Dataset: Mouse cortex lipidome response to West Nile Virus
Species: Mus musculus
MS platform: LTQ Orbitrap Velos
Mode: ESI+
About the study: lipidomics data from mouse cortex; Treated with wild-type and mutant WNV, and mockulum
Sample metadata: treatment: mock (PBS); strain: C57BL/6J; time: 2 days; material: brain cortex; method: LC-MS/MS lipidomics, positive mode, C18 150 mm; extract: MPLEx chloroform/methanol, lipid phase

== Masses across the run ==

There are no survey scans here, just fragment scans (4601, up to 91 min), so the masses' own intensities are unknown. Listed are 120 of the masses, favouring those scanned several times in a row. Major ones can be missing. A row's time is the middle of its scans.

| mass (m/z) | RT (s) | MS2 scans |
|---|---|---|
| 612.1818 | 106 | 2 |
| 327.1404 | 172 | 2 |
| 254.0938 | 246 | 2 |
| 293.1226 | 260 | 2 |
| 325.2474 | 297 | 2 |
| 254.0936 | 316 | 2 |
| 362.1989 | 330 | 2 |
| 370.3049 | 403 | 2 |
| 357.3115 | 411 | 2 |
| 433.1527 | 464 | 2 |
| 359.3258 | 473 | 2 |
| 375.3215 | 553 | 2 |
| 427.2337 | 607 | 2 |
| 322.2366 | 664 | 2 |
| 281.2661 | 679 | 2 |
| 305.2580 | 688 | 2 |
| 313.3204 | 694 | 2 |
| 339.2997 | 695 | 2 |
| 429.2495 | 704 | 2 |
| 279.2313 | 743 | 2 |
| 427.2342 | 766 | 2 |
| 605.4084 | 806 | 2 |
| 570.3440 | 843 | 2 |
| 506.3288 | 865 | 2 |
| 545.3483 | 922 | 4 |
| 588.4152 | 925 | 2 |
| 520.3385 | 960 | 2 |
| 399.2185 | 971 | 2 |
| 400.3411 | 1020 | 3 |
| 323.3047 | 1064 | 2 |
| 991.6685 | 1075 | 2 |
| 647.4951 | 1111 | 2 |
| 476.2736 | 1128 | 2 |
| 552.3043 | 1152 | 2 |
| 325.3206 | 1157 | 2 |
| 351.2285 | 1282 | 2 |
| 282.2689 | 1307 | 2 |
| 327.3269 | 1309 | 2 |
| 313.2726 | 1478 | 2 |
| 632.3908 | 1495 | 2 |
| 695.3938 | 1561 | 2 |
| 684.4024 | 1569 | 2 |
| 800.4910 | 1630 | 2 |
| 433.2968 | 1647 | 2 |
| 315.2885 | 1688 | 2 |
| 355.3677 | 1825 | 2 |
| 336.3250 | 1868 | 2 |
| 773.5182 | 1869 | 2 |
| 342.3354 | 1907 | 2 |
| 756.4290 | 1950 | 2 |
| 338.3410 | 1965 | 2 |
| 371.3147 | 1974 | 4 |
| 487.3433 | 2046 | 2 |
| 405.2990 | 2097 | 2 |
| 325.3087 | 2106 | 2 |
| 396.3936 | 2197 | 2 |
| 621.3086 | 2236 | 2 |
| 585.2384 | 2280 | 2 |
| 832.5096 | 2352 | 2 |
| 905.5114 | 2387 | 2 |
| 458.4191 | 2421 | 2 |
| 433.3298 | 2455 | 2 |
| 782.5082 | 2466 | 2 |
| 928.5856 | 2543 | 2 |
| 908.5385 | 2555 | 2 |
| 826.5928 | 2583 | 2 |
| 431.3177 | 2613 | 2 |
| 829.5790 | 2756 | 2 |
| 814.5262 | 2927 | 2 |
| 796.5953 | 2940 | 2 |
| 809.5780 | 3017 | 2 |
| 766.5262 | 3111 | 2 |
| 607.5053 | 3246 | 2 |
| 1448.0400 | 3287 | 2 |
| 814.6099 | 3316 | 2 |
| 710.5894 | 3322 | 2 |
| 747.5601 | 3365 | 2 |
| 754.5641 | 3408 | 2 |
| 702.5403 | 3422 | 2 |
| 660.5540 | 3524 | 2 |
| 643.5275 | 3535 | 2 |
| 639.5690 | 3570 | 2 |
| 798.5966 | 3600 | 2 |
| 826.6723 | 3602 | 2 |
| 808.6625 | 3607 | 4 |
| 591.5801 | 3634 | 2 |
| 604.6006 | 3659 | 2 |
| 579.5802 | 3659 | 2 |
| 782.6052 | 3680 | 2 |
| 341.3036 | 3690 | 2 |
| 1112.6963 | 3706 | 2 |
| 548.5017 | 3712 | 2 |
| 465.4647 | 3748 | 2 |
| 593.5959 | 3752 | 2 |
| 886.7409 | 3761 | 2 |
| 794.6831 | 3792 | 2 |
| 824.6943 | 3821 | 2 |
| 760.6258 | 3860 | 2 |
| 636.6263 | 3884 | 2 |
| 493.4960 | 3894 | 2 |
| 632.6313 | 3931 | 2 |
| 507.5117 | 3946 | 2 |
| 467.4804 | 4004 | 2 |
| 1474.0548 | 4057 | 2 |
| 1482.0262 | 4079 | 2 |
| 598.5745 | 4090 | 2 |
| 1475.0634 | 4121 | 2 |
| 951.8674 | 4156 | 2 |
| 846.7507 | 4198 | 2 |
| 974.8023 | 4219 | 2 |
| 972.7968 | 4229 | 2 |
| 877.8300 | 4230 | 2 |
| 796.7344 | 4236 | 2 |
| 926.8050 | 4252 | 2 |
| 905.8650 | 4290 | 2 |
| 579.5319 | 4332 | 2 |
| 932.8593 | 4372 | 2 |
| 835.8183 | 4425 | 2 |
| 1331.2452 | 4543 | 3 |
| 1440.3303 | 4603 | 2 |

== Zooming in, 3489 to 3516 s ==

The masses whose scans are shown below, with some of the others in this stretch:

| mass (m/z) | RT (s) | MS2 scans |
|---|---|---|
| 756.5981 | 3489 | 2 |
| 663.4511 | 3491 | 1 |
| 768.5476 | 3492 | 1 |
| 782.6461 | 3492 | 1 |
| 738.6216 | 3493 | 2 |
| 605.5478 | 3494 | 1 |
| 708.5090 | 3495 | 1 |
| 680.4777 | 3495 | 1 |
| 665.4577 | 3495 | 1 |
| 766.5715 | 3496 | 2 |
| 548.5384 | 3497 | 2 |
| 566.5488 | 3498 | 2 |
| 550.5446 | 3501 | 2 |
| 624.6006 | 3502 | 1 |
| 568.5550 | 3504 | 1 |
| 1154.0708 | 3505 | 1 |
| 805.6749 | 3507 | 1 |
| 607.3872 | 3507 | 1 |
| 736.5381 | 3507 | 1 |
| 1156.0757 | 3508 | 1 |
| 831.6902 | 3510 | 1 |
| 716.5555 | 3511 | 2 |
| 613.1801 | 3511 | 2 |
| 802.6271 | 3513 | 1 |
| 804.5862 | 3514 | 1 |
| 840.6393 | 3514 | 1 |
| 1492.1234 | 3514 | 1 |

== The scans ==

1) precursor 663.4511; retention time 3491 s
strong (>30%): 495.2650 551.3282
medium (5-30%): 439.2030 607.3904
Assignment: Likely Tris(2,4-di-tert-butylphenyl)phosphate, CC(C)(C)c1ccc(OP(=O)(Oc2ccc(C(C)(C)C)cc2C(C)(C)C)Oc2ccc(C(C)(C)C)cc2C(C)(C)C)c(C(C)(C)C)c1 (C42H63O4P, [M+H]+). Class: Organic phosphoric acids and derivatives.
Structure candidates for C42H63O4P [M+H]+, most likely first:
  Tris(2,4-di-tert-butylphenyl)phosphate, CC(C)(C)c1ccc(OP(=O)(Oc2ccc(C(C)(C)C)cc2C(C)(C)C)Oc2ccc(C(C)(C)C)cc2C(C)(C)C)c(C(C)(C)C)c1 0.80
  tris(3,5-ditert-butylphenyl) phosphate, CC(C)(C)c1cc(OP(=O)(Oc2cc(C(C)(C)C)cc(C(C)(C)C)c2)Oc2cc(C(C)(C)C)cc(C(C)(C)C)c2)cc(C(C)(C)C)c1 0.04
  none of these 0.16
Peaks:
  439.2030 = C26H32O4P+
  495.2650 = C30H40O4P+
  551.3282 = C34H48O4P+
  607.3904 = C38H56O4P+ loss of C4H8

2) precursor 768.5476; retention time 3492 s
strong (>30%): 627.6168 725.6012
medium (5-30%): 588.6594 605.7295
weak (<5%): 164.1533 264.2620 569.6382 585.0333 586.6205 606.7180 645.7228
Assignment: Composition C41H80NNaO8P+; not identified further. This scan alone may not settle the call. Much of the strong signal is not assigned to this ion.

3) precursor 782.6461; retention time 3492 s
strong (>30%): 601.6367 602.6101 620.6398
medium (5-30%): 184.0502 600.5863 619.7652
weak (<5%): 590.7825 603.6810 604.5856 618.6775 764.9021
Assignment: Tentative composition C46H88NO8+. This scan alone may not settle the call.

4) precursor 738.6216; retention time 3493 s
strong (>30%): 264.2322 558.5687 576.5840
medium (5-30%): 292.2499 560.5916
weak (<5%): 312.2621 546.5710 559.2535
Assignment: Composition C44H84NO7+; not identified further. This scan alone may not settle the call.

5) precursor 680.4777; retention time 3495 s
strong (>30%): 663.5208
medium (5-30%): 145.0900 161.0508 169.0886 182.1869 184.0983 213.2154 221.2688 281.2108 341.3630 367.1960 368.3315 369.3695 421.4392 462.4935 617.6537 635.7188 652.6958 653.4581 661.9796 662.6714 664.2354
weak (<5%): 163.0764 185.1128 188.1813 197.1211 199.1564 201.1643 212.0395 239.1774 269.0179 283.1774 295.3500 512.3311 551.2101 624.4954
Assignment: Tentative composition C42H67NO4P+. Another ion of the same compound would help confirm this. Much of the strong signal is not assigned to this ion.

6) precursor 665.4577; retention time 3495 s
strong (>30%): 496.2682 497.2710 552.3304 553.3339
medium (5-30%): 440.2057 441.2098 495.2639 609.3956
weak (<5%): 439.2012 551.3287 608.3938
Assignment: Tentative composition C42H64O4P+. What was isolated is the M+2 isotope of that ion.

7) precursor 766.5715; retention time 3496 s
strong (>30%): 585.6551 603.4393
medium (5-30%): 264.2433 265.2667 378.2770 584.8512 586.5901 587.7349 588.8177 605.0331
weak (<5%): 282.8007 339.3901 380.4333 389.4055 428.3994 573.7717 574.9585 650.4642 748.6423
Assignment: Tentative composition C44H81NO7P+. Much of the strong signal is not assigned to this ion.

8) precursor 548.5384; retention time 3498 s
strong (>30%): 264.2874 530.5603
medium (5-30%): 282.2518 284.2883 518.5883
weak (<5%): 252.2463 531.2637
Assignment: Composition C36H70NO2+; not identified further. This scan alone may not settle the call. Much of the strong signal is not assigned to this ion.

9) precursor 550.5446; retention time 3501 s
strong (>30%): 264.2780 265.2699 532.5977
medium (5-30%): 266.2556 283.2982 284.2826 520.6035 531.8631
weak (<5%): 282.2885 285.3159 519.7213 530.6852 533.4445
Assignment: Composition C36H70NO2+; not identified further. What was isolated is the M+2 isotope of that ion.

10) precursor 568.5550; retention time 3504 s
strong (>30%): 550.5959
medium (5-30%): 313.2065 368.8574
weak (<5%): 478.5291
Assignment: Likely inorganic or metal-containing ion.

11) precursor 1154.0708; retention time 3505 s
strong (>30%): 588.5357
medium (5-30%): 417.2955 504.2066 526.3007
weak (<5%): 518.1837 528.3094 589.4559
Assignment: Tentative composition C72H142N2NaO6+. Another ion of the same compound would help confirm this. Much of the strong signal is not assigned to this ion.

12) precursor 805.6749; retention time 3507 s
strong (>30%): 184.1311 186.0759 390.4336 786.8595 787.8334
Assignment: Tentative composition C45H94N2O7P+. This scan alone may not settle the call.

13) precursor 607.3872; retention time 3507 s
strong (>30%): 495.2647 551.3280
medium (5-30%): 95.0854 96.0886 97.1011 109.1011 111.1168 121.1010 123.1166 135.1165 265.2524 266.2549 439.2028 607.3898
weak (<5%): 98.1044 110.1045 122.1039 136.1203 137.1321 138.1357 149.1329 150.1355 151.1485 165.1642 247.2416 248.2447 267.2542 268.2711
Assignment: C38H56O4P+; most likely C38H55O4P as [M+H]+. No structure assigned.
Structure candidates for C38H55O4P [M+H]+, most likely first:
  CC(C)(C)c1ccc(OP(=O)(Oc2ccc(C(C)(C)C)cc2C(C)(C)C)Oc2ccc(C(C)(C)C)cc2C(C)(C)C)cc1 (in silico) 0.15
  (2-tert-butylphenyl) bis(2,4-ditert-butylphenyl) phosphate, CC(C)(C)c1ccc(OP(=O)(Oc2ccccc2C(C)(C)C)Oc2ccc(C(C)(C)C)cc2C(C)(C)C)c(C(C)(C)C)c1 0.06
  none of these 0.79
Peaks:
  95.0854 = C7H11+
  97.1011 = C7H13+
  109.1011 = C8H13+
  111.1168 = C8H15+
  121.1010 = C9H13+
  123.1166 = C9H15+
  135.1165 = C10H15+
  265.2524 = C18H33O+
  439.2028 = C26H32O4P+
  495.2647 = C30H40O4P+
  551.3280 = C34H48O4P+ loss of C4H8
  607.3898 = precursor

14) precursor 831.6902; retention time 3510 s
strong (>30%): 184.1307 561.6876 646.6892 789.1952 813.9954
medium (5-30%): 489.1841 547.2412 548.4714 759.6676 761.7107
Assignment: Tentative composition C47H96N2O7P+. This scan alone may not settle the call.

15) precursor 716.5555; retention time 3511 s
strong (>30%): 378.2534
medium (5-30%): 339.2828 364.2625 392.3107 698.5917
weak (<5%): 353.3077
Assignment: C40H79NO7P+; most likely C40H78NO7P as [M+H]+. No structure assigned. Class: Glycerophospholipids. This scan alone may not settle the call.
Peaks:
  364.2625 = C25H34NO+

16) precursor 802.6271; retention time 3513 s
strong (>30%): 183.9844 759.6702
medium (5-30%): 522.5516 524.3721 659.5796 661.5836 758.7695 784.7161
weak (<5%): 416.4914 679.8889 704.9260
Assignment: Tentative composition C45H89NO8P+. This scan alone may not settle the call.

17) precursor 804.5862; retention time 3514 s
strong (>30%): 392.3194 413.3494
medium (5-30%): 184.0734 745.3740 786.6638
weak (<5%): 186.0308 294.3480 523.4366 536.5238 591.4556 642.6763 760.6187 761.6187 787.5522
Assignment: Tentative composition C47H83NO7P+. This scan alone may not settle the call.
Peaks:
  184.0734 = C5H15NO4P+
  591.4556 = C36H64O4P+

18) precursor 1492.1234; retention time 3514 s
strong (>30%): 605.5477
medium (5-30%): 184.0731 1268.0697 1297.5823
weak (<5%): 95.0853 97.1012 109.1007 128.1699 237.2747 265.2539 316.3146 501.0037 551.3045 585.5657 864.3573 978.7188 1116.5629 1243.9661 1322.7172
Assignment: Tentative composition C82H161N2O16P2+. Another ion of the same compound would help confirm this. Much of the strong signal is not assigned to this ion.

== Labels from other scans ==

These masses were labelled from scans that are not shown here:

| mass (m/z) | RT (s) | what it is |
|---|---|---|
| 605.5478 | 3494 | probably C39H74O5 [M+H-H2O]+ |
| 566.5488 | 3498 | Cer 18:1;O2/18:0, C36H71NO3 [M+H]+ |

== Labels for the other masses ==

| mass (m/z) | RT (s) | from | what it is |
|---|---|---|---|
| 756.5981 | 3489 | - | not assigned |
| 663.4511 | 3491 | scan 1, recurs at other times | likely Tris(2,4-di-tert-butylphenyl)phosphate, C42H63O4P [M+H]+, usually a lab contaminant (perhaps background, or a peak's tail) |
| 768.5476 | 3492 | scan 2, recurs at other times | probably C41H80NNaO8P+ (the spectrum may be mixed) (perhaps background, or a peak's tail) |
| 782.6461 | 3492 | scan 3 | tentatively C46H88NO8+ |
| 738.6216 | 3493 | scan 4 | probably C44H84NO7+ |
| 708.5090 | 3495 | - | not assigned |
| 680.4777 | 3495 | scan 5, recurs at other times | tentatively C42H67NO4P+ (the spectrum may be mixed) (perhaps background, or a peak's tail) |
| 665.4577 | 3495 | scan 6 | perhaps an isotope peak of C42H64O4P+ |
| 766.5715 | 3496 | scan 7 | tentatively C44H81NO7P+ (the spectrum may be mixed) |
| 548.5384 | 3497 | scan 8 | probably C36H70NO2+ (the spectrum may be mixed) |
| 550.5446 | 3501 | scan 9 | perhaps an isotope peak of C36H70NO2+ |
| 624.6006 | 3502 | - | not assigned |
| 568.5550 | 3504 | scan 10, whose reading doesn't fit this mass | not assigned |
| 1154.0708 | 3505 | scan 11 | tentatively C72H142N2NaO6+ (the spectrum may be mixed) |
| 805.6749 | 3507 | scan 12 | tentatively C45H94N2O7P+ |
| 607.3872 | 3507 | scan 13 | probably C38H55O4P [M+H]+ |
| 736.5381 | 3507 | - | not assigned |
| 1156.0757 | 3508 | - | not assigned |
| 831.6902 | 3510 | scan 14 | tentatively C47H96N2O7P+ |
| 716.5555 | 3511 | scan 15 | probably C40H78NO7P [M+H]+ |
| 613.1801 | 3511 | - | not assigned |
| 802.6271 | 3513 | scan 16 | tentatively C45H89NO8P+ |
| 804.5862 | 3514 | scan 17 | tentatively C47H83NO7P+ |
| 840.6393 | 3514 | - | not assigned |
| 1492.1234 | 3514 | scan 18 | tentatively C82H161N2O16P2+ (the spectrum may be mixed) |